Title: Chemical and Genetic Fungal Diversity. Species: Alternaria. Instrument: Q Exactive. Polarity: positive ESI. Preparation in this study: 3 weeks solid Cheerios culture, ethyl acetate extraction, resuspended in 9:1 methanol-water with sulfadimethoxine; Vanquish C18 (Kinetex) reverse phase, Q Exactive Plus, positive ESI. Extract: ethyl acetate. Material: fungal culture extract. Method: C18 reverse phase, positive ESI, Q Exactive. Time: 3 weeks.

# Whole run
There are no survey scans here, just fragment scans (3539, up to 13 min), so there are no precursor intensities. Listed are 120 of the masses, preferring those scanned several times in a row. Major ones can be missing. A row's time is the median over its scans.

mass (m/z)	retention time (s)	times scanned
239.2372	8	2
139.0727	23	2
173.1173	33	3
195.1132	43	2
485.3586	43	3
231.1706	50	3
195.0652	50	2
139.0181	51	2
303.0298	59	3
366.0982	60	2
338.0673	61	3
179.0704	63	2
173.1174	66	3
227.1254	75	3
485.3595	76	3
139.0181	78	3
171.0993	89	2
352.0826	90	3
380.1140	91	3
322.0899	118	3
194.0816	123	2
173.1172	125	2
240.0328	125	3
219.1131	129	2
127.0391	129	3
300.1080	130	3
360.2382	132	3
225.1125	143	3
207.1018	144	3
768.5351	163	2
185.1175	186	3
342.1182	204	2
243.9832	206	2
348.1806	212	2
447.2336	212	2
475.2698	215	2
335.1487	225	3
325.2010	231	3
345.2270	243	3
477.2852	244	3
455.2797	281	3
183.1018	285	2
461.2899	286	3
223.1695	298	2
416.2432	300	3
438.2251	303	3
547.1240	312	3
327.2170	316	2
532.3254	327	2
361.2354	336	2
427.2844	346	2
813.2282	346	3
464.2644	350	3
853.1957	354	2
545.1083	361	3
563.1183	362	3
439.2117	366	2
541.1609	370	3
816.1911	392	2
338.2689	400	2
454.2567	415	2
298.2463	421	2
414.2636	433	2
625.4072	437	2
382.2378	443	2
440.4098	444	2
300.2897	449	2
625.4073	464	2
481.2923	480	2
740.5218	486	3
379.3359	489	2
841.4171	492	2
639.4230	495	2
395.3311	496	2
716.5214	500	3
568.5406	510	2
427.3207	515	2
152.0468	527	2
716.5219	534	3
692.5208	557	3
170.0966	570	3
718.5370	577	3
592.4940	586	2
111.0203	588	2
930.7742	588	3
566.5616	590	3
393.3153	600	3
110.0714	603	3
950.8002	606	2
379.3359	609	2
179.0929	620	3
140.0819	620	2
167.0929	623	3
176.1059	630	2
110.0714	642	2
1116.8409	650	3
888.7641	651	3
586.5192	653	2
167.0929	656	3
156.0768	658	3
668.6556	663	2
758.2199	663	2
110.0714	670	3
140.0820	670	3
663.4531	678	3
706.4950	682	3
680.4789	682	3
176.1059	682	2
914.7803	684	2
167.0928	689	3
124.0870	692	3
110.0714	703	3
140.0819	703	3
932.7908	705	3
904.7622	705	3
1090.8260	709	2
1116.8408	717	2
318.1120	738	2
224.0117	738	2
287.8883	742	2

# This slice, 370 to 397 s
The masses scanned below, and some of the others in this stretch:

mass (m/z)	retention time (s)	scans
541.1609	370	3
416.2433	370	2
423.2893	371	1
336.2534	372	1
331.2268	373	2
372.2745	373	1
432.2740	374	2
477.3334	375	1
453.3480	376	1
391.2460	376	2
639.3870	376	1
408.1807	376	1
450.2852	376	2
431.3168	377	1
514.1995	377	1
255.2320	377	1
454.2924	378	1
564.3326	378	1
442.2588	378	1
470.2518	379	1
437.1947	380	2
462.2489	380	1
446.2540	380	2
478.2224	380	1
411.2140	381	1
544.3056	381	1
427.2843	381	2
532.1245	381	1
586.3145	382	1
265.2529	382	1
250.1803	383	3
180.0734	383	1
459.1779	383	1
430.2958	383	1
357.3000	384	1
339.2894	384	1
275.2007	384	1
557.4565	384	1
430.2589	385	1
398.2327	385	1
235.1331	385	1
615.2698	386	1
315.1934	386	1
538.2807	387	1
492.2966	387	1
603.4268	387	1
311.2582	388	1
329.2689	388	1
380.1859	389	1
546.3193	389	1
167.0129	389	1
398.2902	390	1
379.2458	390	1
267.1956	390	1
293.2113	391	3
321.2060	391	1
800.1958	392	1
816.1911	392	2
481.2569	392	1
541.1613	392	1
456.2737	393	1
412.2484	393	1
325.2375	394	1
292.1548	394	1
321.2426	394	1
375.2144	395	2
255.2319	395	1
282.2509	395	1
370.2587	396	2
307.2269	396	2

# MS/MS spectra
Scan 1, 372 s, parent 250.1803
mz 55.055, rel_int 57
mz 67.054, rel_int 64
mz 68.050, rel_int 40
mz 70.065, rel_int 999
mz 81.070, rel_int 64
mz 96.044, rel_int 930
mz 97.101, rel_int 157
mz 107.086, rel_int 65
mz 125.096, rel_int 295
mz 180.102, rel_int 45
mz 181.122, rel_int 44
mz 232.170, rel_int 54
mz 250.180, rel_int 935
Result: [M+H]+ of C15H23NO2; best candidate, uncertain: 1-(2,3-dihydro-1H-pyrrol-1-yl)-2-methyldec-8-ene-1,3-dione, CC=CCCCCC(=O)C(C)C(=O)N1C=CCC1. Confidence 0.51. Likely class: Organooxygen compounds.
Ranked candidates for C15H23NO2 [M+H]+:
  0.51 1-(2,3-dihydro-1H-pyrrol-1-yl)-2-methyldec-8-ene-1,3-dione, CC=CCCCCC(=O)C(C)C(=O)N1C=CCC1
  0.49 not listed
Peak assignments:
  m/z 55.055 C4H7+ (C11H17NO2 lost)
  m/z 67.054 C5H7+ (C10H17NO2 lost)
  m/z 68.050 C4H6N+ (C11H18O2 lost)
  m/z 70.065 C4H8N+ (C11H16O2 lost)
  m/z 81.070 C6H9+ (C9H15NO2 lost)
  m/z 96.044 C5H6NO+ (C10H18O lost)
  m/z 97.101 C7H13+ (C8H11NO2 lost)
  m/z 107.086 C8H11+ (C7H13NO2 lost)
  m/z 125.096 C8H13O+ (C7H11NO lost)
  m/z 180.102 C10H14NO2+ (C5H10 lost)
  m/z 181.122 C11H17O2+ (C4H7N lost)
  m/z 232.170 C15H22NO+ (H2O lost)
  m/z 250.180 precursor

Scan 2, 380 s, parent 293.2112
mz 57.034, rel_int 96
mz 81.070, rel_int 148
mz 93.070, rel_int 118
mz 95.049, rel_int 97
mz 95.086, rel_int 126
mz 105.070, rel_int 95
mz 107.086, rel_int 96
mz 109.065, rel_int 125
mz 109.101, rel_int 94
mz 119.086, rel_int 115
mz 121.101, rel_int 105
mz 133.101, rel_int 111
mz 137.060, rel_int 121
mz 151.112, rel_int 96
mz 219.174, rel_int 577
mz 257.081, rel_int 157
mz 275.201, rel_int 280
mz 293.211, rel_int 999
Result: Composition C18H29O3+; not identified further. Confidence 1.00.
Peak assignments:
  m/z 57.034 C3H5O+
  m/z 81.070 C6H9+
  m/z 93.070 C7H9+
  m/z 95.049 C6H7O+ (C12H22O2 lost)
  m/z 95.086 C7H11+ (C11H18O3 lost)
  m/z 105.070 C8H9+ (C10H20O3 lost)
  m/z 107.086 C8H11+ (C10H18O3 lost)
  m/z 109.065 C7H9O+ (C11H20O2 lost)
  m/z 109.101 C8H13+ (C10H16O3 lost)
  m/z 119.086 C9H11+ (C9H18O3 lost)
  m/z 133.101 C10H13+ (C8H16O3 lost)
  m/z 137.060 C8H9O2+ (C10H20O lost)
  m/z 151.112 C10H15O+ (C8H14O2 lost)
  m/z 219.174 C15H23O+ (C3H6O2 lost)
  m/z 275.201 C18H27O2+ (H2O lost)
  m/z 293.211 precursor

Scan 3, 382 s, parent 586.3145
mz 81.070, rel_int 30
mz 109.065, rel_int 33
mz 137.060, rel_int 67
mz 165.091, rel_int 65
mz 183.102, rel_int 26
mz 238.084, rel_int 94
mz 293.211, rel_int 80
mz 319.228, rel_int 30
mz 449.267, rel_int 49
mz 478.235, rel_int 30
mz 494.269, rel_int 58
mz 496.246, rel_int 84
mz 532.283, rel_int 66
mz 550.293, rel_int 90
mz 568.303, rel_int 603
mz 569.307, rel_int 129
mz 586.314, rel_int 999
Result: Candidate ion formulas, none certain: C34H45NNaO6+ 0.22. Losses from the precursor: H2O to 568.303, 2 H2O to 550.293, 3 H2O to 532.283. Small ions: 137.060 C8H9O2+, 109.065 C7H9O+, 81.070 C6H9+.

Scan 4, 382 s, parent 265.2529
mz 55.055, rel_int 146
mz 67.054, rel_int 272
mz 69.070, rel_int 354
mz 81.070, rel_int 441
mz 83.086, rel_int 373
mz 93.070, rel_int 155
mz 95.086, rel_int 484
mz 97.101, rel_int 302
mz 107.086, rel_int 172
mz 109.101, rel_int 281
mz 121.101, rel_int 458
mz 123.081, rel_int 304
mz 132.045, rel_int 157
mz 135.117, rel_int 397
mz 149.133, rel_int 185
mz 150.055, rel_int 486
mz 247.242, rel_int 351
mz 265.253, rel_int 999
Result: The ion is best explained as C18H33O+.
Peak assignments:
  m/z 55.055 C4H7+
  m/z 67.054 C5H7+ (C13H26O lost)
  m/z 69.070 C5H9+ (C13H24O lost)
  m/z 81.070 C6H9+ (C12H24O lost)
  m/z 83.086 C6H11+ (C12H22O lost)
  m/z 93.070 C7H9+ (C11H24O lost)
  m/z 95.086 C7H11+ (C11H22O lost)
  m/z 97.101 C7H13+ (C11H20O lost)
  m/z 107.086 C8H11+ (C10H22O lost)
  m/z 109.101 C8H13+ (C10H20O lost)
  m/z 123.081 C8H11O+ (C10H22 lost)
  m/z 135.117 C10H15+ (C8H18O lost)
  m/z 149.133 C11H17+ (C7H16O lost)
  m/z 247.242 C18H31+ (H2O lost)
  m/z 265.253 precursor

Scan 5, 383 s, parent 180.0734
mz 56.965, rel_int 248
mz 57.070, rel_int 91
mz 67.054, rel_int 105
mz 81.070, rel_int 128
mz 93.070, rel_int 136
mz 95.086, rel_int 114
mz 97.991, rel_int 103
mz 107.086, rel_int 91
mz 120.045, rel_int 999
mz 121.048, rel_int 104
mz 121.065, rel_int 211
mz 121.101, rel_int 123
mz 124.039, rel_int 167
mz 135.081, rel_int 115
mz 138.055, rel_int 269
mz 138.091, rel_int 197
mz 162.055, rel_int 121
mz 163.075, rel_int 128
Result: Small ions: 107.086 C8H11+, 57.070 C4H9+.

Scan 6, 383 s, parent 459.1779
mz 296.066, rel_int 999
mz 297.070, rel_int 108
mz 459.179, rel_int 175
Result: Ion C26H28NaO6+, likely [M+Na]+ of C26H28O6; structure open. Confidence 0.85.
Peak assignments:
  m/z 296.066 C15H13NaO5+•
  m/z 459.179 precursor

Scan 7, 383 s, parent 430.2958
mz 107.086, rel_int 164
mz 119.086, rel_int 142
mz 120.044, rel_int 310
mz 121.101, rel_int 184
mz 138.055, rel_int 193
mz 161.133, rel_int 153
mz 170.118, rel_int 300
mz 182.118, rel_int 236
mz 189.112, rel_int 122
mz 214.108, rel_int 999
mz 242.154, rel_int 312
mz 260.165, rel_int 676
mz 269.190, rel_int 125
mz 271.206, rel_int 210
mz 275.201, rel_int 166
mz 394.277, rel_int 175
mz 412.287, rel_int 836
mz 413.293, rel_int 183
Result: [M+H]+ of C26H39NO4; probably CCC(C)c1c(O)c(C(=O)C2C3C(C)CC(C)CC3C=CC2C2(C)OC2C)c(O)n1C or a near isomer. Confidence 0.79. Likely class: Organooxygen compounds.
Ranked candidates for C26H39NO4 [M+H]+:
  0.27 CCC(C)c1c(O)c(C(=O)C2C3C(C)CC(C)CC3C=CC2C2(C)OC2C)c(O)n1C
  0.10 C=C(C(C)O)C1C=CC2CC(C)CC(C)C2C1C(O)=C1C(=O)C(C(C)CC)N(C)C1=O
  0.06 CC1=CC2CC(C)CC(C)C2C(C(=O)C2=C(O)C(C(C)C)N(C)C2=O)C1C1(C)OC1C
  0.05 CC(C)CC1C(=O)C(=C(O)C2C3C(C)CC(C)CC3C=CC2C2(C)OC2C)C(=O)N1C
  0.52 not listed
Peak assignments:
  m/z 107.086 C8H11+
  m/z 119.086 C9H11+
  m/z 120.044 C7H6NO+
  m/z 138.055 C7H8NO2+
  m/z 161.133 C12H17+
  m/z 170.118 C9H16NO2+
  m/z 182.118 C10H16NO2+
  m/z 189.112 C9H17O4+
  m/z 214.108 C10H16NO4+
  m/z 242.154 C16H20NO+ (C10H20O3 lost)
  m/z 260.165 C16H22NO2+ (C10H18O2 lost)
  m/z 269.190 C19H25O+ (C7H15NO3 lost)
  m/z 271.206 C19H27O+ (C7H13NO3 lost)
  m/z 275.201 C18H27O2+ (C8H13NO2 lost)

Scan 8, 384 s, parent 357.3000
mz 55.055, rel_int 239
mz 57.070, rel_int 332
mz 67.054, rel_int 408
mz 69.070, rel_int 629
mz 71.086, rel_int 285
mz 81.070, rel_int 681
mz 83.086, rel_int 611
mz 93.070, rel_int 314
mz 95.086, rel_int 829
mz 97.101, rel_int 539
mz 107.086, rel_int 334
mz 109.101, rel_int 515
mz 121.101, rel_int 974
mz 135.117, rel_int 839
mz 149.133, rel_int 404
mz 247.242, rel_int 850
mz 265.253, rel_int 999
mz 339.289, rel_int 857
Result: Lipid MG 18:1 (C21H40O4, [M+H]+), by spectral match. Class: monoacylglycerol.
Peak assignments:
  m/z 55.055 C4H7+
  m/z 57.070 C4H9+
  m/z 67.054 C5H7+
  m/z 69.070 C5H9+
  m/z 71.086 C5H11+
  m/z 81.070 C6H9+
  m/z 83.086 C6H11+
  m/z 93.070 C7H9+
  m/z 95.086 C7H11+
  m/z 97.101 C7H13+
  m/z 107.086 C8H11+
  m/z 109.101 C8H13+
  m/z 135.117 C10H15+
  m/z 149.133 C11H17+
  m/z 247.242 C18H31+
  m/z 265.253 C18H33O+ (C3H8O3 lost)
  m/z 339.289 C21H39O3+ (H2O lost)

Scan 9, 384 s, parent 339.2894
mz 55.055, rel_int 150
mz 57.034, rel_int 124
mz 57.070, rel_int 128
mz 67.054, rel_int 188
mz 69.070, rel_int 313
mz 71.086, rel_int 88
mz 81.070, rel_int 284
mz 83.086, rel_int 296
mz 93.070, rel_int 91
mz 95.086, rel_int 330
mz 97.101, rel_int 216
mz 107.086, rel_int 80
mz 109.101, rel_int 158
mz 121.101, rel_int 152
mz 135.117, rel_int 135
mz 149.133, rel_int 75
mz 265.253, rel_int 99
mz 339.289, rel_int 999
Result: Comes out with scan 8, and the two masses fit one molecule, C21H40O4, as [M+H]+ there and [M+H-H2O]+ here. So this ion is probably C21H39O3+.
Peak assignments:
  m/z 55.055 C4H7+
  m/z 57.034 C3H5O+
  m/z 57.070 C4H9+
  m/z 67.054 C5H7+
  m/z 69.070 C5H9+
  m/z 71.086 C5H11+
  m/z 81.070 C6H9+
  m/z 83.086 C6H11+
  m/z 93.070 C7H9+
  m/z 95.086 C7H11+
  m/z 97.101 C7H13+
  m/z 107.086 C8H11+
  m/z 109.101 C8H13+
  m/z 135.117 C10H15+
  m/z 149.133 C11H17+ (C10H22O3 lost)
  m/z 265.253 C18H33O+ (C3H6O2 lost)
  m/z 339.289 precursor

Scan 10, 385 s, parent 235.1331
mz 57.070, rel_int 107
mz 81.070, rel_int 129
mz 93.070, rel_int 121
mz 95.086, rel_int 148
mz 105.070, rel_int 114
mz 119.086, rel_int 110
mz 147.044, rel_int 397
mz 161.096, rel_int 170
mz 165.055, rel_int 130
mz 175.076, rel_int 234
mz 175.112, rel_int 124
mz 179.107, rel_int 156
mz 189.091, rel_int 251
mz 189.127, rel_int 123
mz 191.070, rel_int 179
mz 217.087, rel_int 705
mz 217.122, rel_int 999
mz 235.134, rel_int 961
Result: Ion C14H19O3+, likely [M+H]+ of C14H18O3; structure open. Confidence 0.75.
Peak assignments:
  m/z 57.070 C4H9+ (C10H10O3 lost)
  m/z 81.070 C6H9+ (C8H10O3 lost)
  m/z 93.070 C7H9+ (C7H10O3 lost)
  m/z 95.086 C7H11+ (C7H8O3 lost)
  m/z 105.070 C8H9+ (C6H10O3 lost)
  m/z 119.086 C9H11+ (C5H8O3 lost)
  m/z 147.044 C9H7O2+ (C5H12O lost)
  m/z 161.096 C11H13O+ (C3H6O2 lost)
  m/z 165.055 C9H9O3+ (C5H10 lost)
  m/z 175.076 C11H11O2+ (C3H8O lost)
  m/z 175.112 C12H15O+ (C2H4O2 lost)
  m/z 179.107 C11H15O2+ (C3H4O lost)
  m/z 189.091 C12H13O2+ (C2H6O lost)
  m/z 189.127 C13H17O+ (CH2O2 lost)
  m/z 191.070 C11H11O3+ (C3H8 lost)
  m/z 217.122 C14H17O2+ (H2O lost)
  m/z 235.134 precursor

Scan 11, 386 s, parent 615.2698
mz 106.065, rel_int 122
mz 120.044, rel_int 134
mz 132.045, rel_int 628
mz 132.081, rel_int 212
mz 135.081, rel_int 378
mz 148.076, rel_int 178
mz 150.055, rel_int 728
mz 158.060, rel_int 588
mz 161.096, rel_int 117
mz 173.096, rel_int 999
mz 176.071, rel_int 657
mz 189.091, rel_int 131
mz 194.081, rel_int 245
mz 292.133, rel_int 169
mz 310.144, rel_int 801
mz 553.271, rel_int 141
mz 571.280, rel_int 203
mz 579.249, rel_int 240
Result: [M+H]+ of C35H38N2O8; best candidate, uncertain: CC(C)(c1ccc(OCC(O)CNc2ccccc2C(=O)O)cc1)c1ccc(OCC(O)CNc2ccccc2C(=O)O)cc1. Confidence 0.60. Likely class: Benzene and substituted derivatives.
Ranked candidates for C35H38N2O8 [M+H]+:
  0.60 CC(C)(c1ccc(OCC(O)CNc2ccccc2C(=O)O)cc1)c1ccc(OCC(O)CNc2ccccc2C(=O)O)cc1
  0.40 not listed
Peak assignments:
  m/z 106.065 C7H8N+
  m/z 120.044 C7H6NO+
  m/z 132.045 C8H6NO+
  m/z 132.081 C9H10N+
  m/z 135.081 C9H11O+
  m/z 148.076 C9H10NO+
  m/z 150.055 C8H8NO2+
  m/z 158.060 C10H8NO+
  m/z 161.096 C11H13O+
  m/z 173.096 C12H13O+
  m/z 176.071 C10H10NO2+
  m/z 189.091 C12H13O2+
  m/z 194.081 C10H12NO3+
  m/z 292.133 C19H18NO2+
  m/z 310.144 C19H20NO3+
  m/z 553.271 C34H37N2O5+ (CH2O3 lost)
  m/z 571.280 C34H39N2O6+ (CO2 lost)
  m/z 579.249 C35H35N2O6+ (2 H2O lost)

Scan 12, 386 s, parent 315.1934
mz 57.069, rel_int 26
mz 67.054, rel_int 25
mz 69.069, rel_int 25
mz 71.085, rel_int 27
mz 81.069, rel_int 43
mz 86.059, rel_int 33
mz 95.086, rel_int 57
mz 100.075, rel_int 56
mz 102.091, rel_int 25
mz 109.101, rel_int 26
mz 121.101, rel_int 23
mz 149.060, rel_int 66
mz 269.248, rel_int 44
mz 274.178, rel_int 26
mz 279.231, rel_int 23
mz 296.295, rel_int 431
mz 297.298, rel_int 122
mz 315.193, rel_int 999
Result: Tentative composition C18H28NaO3+. A better scan would help confirm this.

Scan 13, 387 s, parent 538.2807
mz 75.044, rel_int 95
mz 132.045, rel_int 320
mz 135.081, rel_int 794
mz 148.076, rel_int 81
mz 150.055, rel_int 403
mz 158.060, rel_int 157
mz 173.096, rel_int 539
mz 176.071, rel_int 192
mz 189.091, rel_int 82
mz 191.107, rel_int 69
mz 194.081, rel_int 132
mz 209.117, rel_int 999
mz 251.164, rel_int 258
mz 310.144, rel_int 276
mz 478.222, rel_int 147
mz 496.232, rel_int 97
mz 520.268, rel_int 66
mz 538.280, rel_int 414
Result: Best formula C31H39NO7 as [M+H]+; not identified further.
Peak assignments:
  m/z 75.044 C3H7O2+
  m/z 132.045 C8H6NO+
  m/z 135.081 C9H11O+
  m/z 148.076 C9H10NO+
  m/z 150.055 C8H8NO2+
  m/z 158.060 C10H8NO+
  m/z 173.096 C12H13O+
  m/z 176.071 C10H10NO2+
  m/z 189.091 C12H13O2+
  m/z 191.107 C12H15O2+
  m/z 194.081 C10H12NO3+
  m/z 209.117 C12H17O3+
  m/z 251.164 C15H23O3+
  m/z 310.144 C19H20NO3+
  m/z 478.222 C28H32NO6+ (C3H8O lost)
  m/z 496.232 C28H34NO7+ (C3H6 lost)
  m/z 520.268 C31H38NO6+ (H2O lost)
  m/z 538.280 precursor

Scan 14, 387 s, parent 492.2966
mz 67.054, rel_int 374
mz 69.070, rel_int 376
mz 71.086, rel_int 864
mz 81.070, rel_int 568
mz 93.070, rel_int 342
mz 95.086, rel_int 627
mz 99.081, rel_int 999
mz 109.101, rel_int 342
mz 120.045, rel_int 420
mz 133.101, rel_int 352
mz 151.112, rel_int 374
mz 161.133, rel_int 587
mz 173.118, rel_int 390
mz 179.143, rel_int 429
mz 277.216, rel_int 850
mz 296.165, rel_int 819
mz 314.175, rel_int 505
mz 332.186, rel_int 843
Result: Tentative composition C27H42NO7+. This ion alone may not settle the call. Confidence 0.52.
Peak assignments:
  m/z 67.054 C5H7+
  m/z 69.070 C5H9+
  m/z 71.086 C5H11+
  m/z 81.070 C6H9+
  m/z 93.070 C7H9+
  m/z 95.086 C7H11+
  m/z 99.081 C6H11O+
  m/z 109.101 C8H13+
  m/z 120.045 C7H6NO+
  m/z 133.101 C10H13+
  m/z 151.112 C10H15O+
  m/z 161.133 C12H17+
  m/z 173.118 C9H17O3+
  m/z 179.143 C12H19O+
  m/z 277.216 C18H29O2+
  m/z 314.175 C19H24NO3+ (C8H18O4 lost)
  m/z 332.186 C19H26NO4+ (C8H16O3 lost)

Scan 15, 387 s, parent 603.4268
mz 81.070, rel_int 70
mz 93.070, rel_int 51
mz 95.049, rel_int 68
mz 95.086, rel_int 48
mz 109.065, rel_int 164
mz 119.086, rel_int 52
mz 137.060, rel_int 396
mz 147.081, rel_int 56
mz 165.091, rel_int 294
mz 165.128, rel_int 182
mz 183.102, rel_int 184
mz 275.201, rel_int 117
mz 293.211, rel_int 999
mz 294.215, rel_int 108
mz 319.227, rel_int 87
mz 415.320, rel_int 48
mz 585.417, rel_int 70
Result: Tentative composition C36H59O7+. Confidence 0.77.
Peak assignments:
  m/z 81.070 C6H9+
  m/z 93.070 C7H9+
  m/z 95.049 C6H7O+
  m/z 95.086 C7H11+
  m/z 109.065 C7H9O+
  m/z 119.086 C9H11+
  m/z 137.060 C8H9O2+
  m/z 147.081 C10H11O+
  m/z 165.091 C10H13O2+
  m/z 165.128 C11H17O+
  m/z 183.102 C10H15O3+
  m/z 275.201 C18H27O2+
  m/z 293.211 C18H29O3+
  m/z 319.227 C20H31O3+
  m/z 415.320 C27H43O3+ (C9H16O4 lost)
  m/z 585.417 C36H57O6+ (H2O lost)

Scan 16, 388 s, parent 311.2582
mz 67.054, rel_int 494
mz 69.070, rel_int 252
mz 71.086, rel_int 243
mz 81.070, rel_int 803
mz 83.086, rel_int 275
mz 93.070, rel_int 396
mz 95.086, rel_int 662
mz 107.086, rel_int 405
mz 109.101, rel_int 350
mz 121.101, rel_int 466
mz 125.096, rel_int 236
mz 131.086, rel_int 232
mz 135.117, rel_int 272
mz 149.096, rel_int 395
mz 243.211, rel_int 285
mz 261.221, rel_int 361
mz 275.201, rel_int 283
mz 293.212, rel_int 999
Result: Composition C19H35O3+; not identified further. Confidence 1.00.
Peak assignments:
  m/z 67.054 C5H7+
  m/z 69.070 C5H9+
  m/z 71.086 C5H11+
  m/z 81.070 C6H9+
  m/z 83.086 C6H11+
  m/z 93.070 C7H9+
  m/z 95.086 C7H11+
  m/z 107.086 C8H11+
  m/z 109.101 C8H13+
  m/z 125.096 C8H13O+ (C11H22O2 lost)
  m/z 131.086 C10H11+
  m/z 135.117 C10H15+ (C9H20O3 lost)
  m/z 149.096 C10H13O+
  m/z 243.211 C18H27+
  m/z 261.221 C18H29O+

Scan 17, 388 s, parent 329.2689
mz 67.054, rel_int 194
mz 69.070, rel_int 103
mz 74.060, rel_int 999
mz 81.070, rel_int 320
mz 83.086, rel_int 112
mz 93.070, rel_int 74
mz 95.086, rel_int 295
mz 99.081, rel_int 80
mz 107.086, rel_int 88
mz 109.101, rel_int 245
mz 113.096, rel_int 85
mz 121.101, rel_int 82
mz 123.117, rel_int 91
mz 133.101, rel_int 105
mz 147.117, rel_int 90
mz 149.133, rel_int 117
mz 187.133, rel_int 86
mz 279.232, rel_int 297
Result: Ion C19H37O4+, likely [M+H]+ of C19H36O4; structure open. Confidence 0.82.
Peak assignments:
  m/z 67.054 C5H7+
  m/z 69.070 C5H9+
  m/z 81.070 C6H9+
  m/z 83.086 C6H11+
  m/z 93.070 C7H9+
  m/z 95.086 C7H11+
  m/z 99.081 C6H11O+
  m/z 107.086 C8H11+
  m/z 109.101 C8H13+
  m/z 113.096 C7H13O+
  m/z 123.117 C9H15+
  m/z 133.101 C10H13+
  m/z 147.117 C11H15+
  m/z 149.133 C11H17+
  m/z 187.133 C10H19O3+ (C9H18O lost)
  m/z 279.232 C18H31O2+

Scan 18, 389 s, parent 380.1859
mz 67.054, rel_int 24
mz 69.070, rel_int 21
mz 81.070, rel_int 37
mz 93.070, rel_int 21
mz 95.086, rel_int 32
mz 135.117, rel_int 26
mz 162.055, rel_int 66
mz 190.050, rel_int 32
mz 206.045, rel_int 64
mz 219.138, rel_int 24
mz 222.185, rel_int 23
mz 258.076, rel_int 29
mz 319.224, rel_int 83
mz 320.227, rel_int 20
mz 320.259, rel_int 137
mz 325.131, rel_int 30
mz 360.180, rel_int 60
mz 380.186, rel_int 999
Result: Losses from the precursor: HF to 360.180. Small ions: 135.117 C10H15+, 95.086 C7H11+, 93.070 C7H9+, 81.070 C6H9+, 69.070 C5H9+, 67.054 C5H7+.

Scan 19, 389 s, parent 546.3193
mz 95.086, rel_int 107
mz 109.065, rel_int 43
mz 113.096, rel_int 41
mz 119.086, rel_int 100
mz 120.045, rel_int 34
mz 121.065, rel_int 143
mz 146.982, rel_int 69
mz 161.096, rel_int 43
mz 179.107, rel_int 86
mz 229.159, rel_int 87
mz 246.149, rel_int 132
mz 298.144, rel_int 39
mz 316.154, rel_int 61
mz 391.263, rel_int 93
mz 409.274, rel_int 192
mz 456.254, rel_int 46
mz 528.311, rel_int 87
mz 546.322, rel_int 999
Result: Tentative composition C34H44NO5+. Confidence 0.54.
Peak assignments:
  m/z 95.086 C7H11+
  m/z 109.065 C7H9O+
  m/z 113.096 C7H13O+
  m/z 119.086 C9H11+
  m/z 120.045 C7H6NO+
  m/z 121.065 C8H9O+
  m/z 161.096 C11H13O+
  m/z 179.107 C11H15O2+
  m/z 229.159 C16H21O+
  m/z 246.149 C15H20NO2+
  m/z 298.144 C18H20NO3+
  m/z 316.154 C18H22NO4+
  m/z 391.263 C27H35O2+ (C7H9NO3 lost)
  m/z 409.274 C27H37O3+ (C7H7NO2 lost)
  m/z 456.254 C30H34NO3+ (C4H10O2 lost)
  m/z 528.311 C34H42NO4+ (H2O lost)
  m/z 546.322 precursor

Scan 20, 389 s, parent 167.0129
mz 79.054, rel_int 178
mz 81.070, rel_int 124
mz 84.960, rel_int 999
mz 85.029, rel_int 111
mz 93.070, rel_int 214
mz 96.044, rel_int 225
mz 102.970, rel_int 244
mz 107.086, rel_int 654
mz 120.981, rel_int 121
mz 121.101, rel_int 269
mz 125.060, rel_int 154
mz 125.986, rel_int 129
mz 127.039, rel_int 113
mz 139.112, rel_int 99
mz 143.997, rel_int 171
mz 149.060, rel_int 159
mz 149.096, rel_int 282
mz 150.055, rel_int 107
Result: Likely inorganic or metal-containing ion. A better scan would help confirm this. Confidence 0.78.

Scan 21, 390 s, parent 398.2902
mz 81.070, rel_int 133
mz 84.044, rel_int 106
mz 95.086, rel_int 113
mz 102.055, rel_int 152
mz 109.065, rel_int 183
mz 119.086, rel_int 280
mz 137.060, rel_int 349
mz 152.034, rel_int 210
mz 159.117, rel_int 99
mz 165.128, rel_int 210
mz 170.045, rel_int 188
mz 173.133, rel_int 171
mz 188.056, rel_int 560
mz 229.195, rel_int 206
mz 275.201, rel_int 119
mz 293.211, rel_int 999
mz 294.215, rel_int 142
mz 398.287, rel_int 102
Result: Composition C22H40NO5+; not identified further. A better scan would help confirm this. Confidence 0.96.
Peak assignments:
  m/z 81.070 C6H9+
  m/z 84.044 C4H6NO+
  m/z 95.086 C7H11+
  m/z 102.055 C4H8NO2+
  m/z 109.065 C7H9O+
  m/z 119.086 C9H11+
  m/z 137.060 C8H9O2+
  m/z 152.034 C7H6NO3+
  m/z 159.117 C12H15+
  m/z 165.128 C11H17O+
  m/z 170.045 C7H8NO4+
  m/z 173.133 C13H17+
  m/z 188.056 C7H10NO5+
  m/z 293.211 C18H29O3+ (C4H11NO2 lost)
  m/z 398.287 precursor

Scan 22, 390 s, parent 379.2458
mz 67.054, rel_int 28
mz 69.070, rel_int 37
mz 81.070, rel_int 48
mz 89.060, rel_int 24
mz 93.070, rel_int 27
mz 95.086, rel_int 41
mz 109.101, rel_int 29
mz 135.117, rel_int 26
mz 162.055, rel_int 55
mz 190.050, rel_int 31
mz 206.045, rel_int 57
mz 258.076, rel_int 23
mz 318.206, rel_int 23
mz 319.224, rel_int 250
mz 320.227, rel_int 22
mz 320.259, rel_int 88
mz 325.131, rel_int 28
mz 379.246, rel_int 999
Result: Tentative composition C20H36NaO5+. Confidence 0.75.
Ranked candidates for C20H36O5 [M+Na]+:
  0.10 PGF1alpha (LMFA03010137), CCCCCC(O)C=CC1C(O)CC(O)C1CCCCCCC(=O)O
  0.90 not listed
Peak assignments:
  m/z 67.054 C5H7+
  m/z 69.070 C5H9+
  m/z 81.070 C6H9+
  m/z 93.070 C7H9+
  m/z 95.086 C7H11+
  m/z 109.101 C8H13+
  m/z 135.117 C10H15+
  m/z 319.224 C18H32NaO3+ (C2H4O2 lost)
  m/z 379.246 precursor

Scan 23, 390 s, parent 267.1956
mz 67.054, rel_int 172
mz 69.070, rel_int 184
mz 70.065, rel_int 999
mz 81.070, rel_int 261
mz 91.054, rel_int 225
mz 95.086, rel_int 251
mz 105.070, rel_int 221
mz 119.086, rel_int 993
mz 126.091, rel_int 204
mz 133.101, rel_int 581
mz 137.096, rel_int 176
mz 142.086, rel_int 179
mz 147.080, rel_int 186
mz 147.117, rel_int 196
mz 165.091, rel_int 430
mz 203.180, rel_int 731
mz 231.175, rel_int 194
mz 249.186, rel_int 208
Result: Losses from the precursor: H2O to 249.186, 2 H2O to 231.175, CH2O2 + H2O to 203.180. Small ions: 165.091 C10H13O2+, 147.117 C11H15+, 137.096 C9H13O+, 133.101 C10H13+, 119.086 C9H11+, 105.070 C8H9+, 95.086 C7H11+, 91.054 C7H7+, 81.070 C6H9+, 69.070 C5H9+, 67.054 C5H7+. Possible markers: 91.054 (benzyl or tropylium).

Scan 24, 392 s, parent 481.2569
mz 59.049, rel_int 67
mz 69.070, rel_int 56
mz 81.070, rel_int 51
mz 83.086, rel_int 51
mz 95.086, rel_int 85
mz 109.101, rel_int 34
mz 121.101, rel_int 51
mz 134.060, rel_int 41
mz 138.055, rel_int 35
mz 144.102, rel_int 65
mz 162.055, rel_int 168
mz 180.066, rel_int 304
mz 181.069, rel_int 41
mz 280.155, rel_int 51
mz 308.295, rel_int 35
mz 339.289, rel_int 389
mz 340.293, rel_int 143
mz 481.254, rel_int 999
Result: Composition C27H38NaO6+; not identified further. This ion alone may not settle the call. Much of the strong signal is not assigned to this ion.

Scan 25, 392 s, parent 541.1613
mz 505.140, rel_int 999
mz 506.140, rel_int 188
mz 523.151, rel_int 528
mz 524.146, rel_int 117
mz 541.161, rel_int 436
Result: Tentative composition C30H25N2O8+. Confidence 0.69.
Peak assignments:
  m/z 505.140 C30H21N2O6+ (2 H2O lost)
  m/z 523.151 C30H23N2O7+ (H2O lost)
  m/z 541.161 precursor

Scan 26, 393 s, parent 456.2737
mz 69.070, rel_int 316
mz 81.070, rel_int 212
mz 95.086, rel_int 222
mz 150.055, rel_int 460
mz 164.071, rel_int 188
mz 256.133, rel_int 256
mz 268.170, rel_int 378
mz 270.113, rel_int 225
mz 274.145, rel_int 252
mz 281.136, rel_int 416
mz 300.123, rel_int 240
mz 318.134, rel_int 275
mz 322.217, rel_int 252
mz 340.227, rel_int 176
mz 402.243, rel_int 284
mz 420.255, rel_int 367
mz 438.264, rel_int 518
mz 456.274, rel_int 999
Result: Tentative composition C27H38NO5+. Confidence 0.59.
Peak assignments:
  m/z 69.070 C5H9+
  m/z 81.070 C6H9+
  m/z 95.086 C7H11+
  m/z 150.055 C8H8NO2+
  m/z 164.071 C9H10NO2+
  m/z 256.133 C16H18NO2+
  m/z 268.170 C18H22NO+ (C9H16O4 lost)
  m/z 270.113 C16H16NO3+ (C11H22O2 lost)
  m/z 274.145 C16H20NO3+ (C11H18O2 lost)
  m/z 300.123 C17H18NO4+ (C10H20O lost)
  m/z 318.134 C17H20NO5+ (C10H18 lost)
  m/z 322.217 C22H28NO+ (C5H10O4 lost)
  m/z 340.227 C22H30NO2+ (C5H8O3 lost)
  m/z 402.243 C27H32NO2+ (3 H2O lost)
  m/z 420.255 C27H34NO3+ (2 H2O lost)
  m/z 438.264 C27H36NO4+ (H2O lost)
  m/z 456.274 precursor

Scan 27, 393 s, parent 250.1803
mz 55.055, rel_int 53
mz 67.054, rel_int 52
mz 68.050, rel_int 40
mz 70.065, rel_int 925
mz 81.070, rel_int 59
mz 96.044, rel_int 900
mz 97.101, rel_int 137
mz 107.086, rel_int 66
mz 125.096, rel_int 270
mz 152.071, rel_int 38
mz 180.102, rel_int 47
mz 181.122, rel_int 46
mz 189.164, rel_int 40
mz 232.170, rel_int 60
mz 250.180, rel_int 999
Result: [M+H]+ of C15H23NO2; best candidate, uncertain: 1-(2,3-dihydro-1H-pyrrol-1-yl)-2-methyldec-8-ene-1,3-dione, CC=CCCCCC(=O)C(C)C(=O)N1C=CCC1. Confidence 0.51. Likely class: Organooxygen compounds.
Ranked candidates for C15H23NO2 [M+H]+:
  0.51 1-(2,3-dihydro-1H-pyrrol-1-yl)-2-methyldec-8-ene-1,3-dione, CC=CCCCCC(=O)C(C)C(=O)N1C=CCC1
  0.49 not listed
Peak assignments:
  m/z 55.055 C4H7+ (C11H17NO2 lost)
  m/z 67.054 C5H7+ (C10H17NO2 lost)
  m/z 68.050 C4H6N+ (C11H18O2 lost)
  m/z 70.065 C4H8N+ (C11H16O2 lost)
  m/z 81.070 C6H9+ (C9H15NO2 lost)
  m/z 96.044 C5H6NO+ (C10H18O lost)
  m/z 97.101 C7H13+ (C8H11NO2 lost)
  m/z 107.086 C8H11+ (C7H13NO2 lost)
  m/z 125.096 C8H13O+ (C7H11NO lost)
  m/z 152.071 C8H10NO2+ (C7H14 lost)
  m/z 180.102 C10H14NO2+ (C5H10 lost)
  m/z 181.122 C11H17O2+ (C4H7N lost)
  m/z 189.164 C14H21+ (CH3NO2 lost)
  m/z 232.170 C15H22NO+ (H2O lost)
  m/z 250.180 precursor

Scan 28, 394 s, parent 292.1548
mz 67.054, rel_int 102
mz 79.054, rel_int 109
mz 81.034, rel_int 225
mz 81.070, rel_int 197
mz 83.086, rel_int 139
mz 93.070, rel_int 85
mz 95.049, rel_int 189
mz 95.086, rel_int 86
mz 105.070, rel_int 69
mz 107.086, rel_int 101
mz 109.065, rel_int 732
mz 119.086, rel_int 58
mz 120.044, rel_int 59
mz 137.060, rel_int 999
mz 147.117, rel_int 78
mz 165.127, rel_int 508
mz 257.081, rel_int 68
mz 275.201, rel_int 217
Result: Tentative composition C16H22NO4+. Confidence 0.85.
Peak assignments:
  m/z 67.054 C5H7+
  m/z 79.054 C6H7+
  m/z 81.034 C5H5O+
  m/z 81.070 C6H9+
  m/z 83.086 C6H11+
  m/z 93.070 C7H9+ (C9H13NO4 lost)
  m/z 95.049 C6H7O+ (C10H15NO3 lost)
  m/z 95.086 C7H11+ (C9H11NO4 lost)
  m/z 105.070 C8H9+ (C8H13NO4 lost)
  m/z 107.086 C8H11+ (C8H11NO4 lost)
  m/z 109.065 C7H9O+ (C9H13NO3 lost)
  m/z 119.086 C9H11+ (C7H11NO4 lost)
  m/z 120.044 C7H6NO+ (C9H16O3 lost)
  m/z 137.060 C8H9O2+ (C8H13NO2 lost)
  m/z 147.117 C11H15+ (C5H7NO4 lost)
  m/z 165.127 C11H17O+ (C5H5NO3 lost)

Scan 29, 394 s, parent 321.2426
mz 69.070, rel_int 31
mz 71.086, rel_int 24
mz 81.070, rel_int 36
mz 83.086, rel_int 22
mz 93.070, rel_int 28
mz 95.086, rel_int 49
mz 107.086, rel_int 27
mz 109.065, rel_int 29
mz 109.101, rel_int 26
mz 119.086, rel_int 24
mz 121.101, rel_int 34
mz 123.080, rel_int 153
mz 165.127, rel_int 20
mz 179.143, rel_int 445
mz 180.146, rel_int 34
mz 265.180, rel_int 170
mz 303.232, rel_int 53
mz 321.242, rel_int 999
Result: A weak lead: FA 20:4;O, C20H32O3, [M+H]+. Confidence 0.53.
Peak assignments:
  m/z 69.070 C5H9+
  m/z 71.086 C5H11+
  m/z 81.070 C6H9+
  m/z 83.086 C6H11+
  m/z 93.070 C7H9+
  m/z 95.086 C7H11+
  m/z 107.086 C8H11+
  m/z 109.065 C7H9O+
  m/z 109.101 C8H13+
  m/z 119.086 C9H11+
  m/z 123.080 C8H11O+ (C12H22O2 lost)
  m/z 165.127 C11H17O+ (C9H16O2 lost)
  m/z 179.143 C12H19O+ (C8H14O2 lost)
  m/z 265.180 C16H25O3+ (C4H8 lost)
  m/z 303.232 C20H31O2+ (H2O lost)
  m/z 321.242 precursor

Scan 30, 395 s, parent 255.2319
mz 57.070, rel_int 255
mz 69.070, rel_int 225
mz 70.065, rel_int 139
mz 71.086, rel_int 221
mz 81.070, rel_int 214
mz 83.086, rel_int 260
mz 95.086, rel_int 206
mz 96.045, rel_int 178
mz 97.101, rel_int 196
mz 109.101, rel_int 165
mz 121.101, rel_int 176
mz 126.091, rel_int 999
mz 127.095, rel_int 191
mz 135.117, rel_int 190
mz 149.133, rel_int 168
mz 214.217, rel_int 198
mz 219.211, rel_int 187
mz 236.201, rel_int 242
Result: Losses from the precursor: 2 H2O to 219.211. Small ions: 109.101 C8H13+, 97.101 C7H13+, 95.086 C7H11+, 83.086 C6H11+, 81.070 C6H9+, 71.086 C5H11+, 69.070 C5H9+, 57.070 C4H9+.

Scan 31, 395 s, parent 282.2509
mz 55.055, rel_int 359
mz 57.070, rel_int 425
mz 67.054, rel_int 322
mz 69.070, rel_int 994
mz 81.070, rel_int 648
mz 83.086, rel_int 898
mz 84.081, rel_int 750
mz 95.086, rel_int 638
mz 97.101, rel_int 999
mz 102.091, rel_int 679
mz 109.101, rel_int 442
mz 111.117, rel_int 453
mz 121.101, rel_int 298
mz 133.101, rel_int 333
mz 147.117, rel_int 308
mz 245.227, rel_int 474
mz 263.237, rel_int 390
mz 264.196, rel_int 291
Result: Small ions: 102.091 C5H12NO+, 81.070 C6H9+, 69.070 C5H9+, 67.054 C5H7+, 57.070 C4H9+, 55.055 C4H7+.

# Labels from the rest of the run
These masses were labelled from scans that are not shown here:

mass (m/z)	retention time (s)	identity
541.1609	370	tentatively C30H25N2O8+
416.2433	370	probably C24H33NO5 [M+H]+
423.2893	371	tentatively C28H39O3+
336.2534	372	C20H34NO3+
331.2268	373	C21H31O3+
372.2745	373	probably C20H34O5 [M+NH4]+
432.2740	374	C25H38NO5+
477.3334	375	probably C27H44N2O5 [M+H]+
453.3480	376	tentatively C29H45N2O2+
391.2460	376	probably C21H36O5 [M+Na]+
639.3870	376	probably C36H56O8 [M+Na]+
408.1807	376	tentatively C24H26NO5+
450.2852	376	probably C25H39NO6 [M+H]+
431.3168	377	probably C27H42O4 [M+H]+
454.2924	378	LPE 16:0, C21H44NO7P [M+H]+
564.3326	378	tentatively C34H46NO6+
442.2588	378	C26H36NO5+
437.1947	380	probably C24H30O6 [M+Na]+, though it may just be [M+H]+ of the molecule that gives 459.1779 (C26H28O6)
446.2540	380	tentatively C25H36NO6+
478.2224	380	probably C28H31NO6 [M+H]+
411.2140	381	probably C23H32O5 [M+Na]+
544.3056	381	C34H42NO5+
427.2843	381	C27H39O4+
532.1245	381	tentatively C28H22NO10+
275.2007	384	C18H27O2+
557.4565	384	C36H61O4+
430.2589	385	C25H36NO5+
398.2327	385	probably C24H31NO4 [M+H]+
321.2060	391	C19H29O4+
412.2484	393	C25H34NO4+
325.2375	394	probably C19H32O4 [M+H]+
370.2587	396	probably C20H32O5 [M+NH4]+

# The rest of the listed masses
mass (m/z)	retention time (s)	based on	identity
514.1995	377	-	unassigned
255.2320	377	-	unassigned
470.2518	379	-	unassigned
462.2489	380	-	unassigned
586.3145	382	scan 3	unassigned
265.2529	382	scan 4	C18H33O+
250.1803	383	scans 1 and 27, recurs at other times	tentatively 1-(2,3-dihydro-1H-pyrrol-1-yl)-2-methyldec-8-ene-1,3-dione, C15H23NO2 [M+H]+ (perhaps background, or a peak's tail)
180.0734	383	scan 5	unassigned
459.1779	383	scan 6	probably C26H28O6 [M+Na]+
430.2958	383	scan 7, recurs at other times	likely CCC(C)c1c(O)c(C(=O)C2C3C(C)CC(C)CC3C=CC2C2(C)OC2C)c(O)n1C or an isomer, C26H39NO4 [M+H]+ (perhaps background, or a peak's tail)
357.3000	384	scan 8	putatively MG 18:1, C21H40O4 [M+H]+
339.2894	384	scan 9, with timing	probably [M+H-H2O]+ of the molecule that gives 357.3000 (putatively MG 18:1)
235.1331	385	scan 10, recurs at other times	probably C14H18O3 [M+H]+ (perhaps background, or a peak's tail)
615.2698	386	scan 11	tentatively CC(C)(c1ccc(OCC(O)CNc2ccccc2C(=O)O)cc1)c1ccc(OCC(O)CNc2ccccc2C(=O)O)cc1, C35H38N2O8 [M+H]+
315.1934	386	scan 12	tentatively C18H28NaO3+
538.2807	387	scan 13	probably C31H39NO7 [M+H]+
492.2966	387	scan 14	tentatively C27H42NO7+
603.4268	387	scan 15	tentatively C36H59O7+
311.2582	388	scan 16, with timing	probably [M+H-H2O]+ of the molecule that gives 329.2689 (C19H36O4)
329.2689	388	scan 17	probably C19H36O4 [M+H]+
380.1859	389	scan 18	unassigned
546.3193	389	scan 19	tentatively C34H44NO5+
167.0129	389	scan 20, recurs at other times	probably an inorganic or metal-containing ion (perhaps background, or a peak's tail)
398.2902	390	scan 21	probably C22H40NO5+
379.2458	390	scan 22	tentatively C20H36NaO5+
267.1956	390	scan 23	unassigned
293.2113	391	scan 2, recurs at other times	C18H29O3+ (perhaps background, or a peak's tail)
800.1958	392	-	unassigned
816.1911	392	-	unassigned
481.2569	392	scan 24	probably C27H38NaO6+ (the spectrum may be mixed)
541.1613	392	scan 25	tentatively C30H25N2O8+
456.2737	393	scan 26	tentatively C27H38NO5+
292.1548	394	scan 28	tentatively C16H22NO4+
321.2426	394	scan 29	tentatively FA 20:4;O, C20H32O3 [M+H]+
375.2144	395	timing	probably [M+Na]+ of the molecule that gives 370.2587 (C20H32O5)
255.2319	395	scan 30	unassigned
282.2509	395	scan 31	unassigned
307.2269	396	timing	probably [M+H-H2O]+ of the molecule that gives 325.2375 (C19H32O4)

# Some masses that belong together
- At 384 s, 2 masses probably come from one molecule, putatively MG 18:1 (C21H40O4): 357.3000 [M+H]+ and 339.2894 [M+H-H2O]+.
- At 388 s, 2 masses probably come from one molecule, C19H36O4: 329.2689 [M+H]+ and 311.2582 [M+H-H2O]+.
- At 394 s, 2 masses probably come from one molecule, C19H32O4: 325.2375 [M+H]+ and 307.2269 [M+H-H2O]+.
- At 396 s, 2 masses probably come from one molecule, C20H32O5: 370.2587 [M+NH4]+ and 375.2144 [M+Na]+.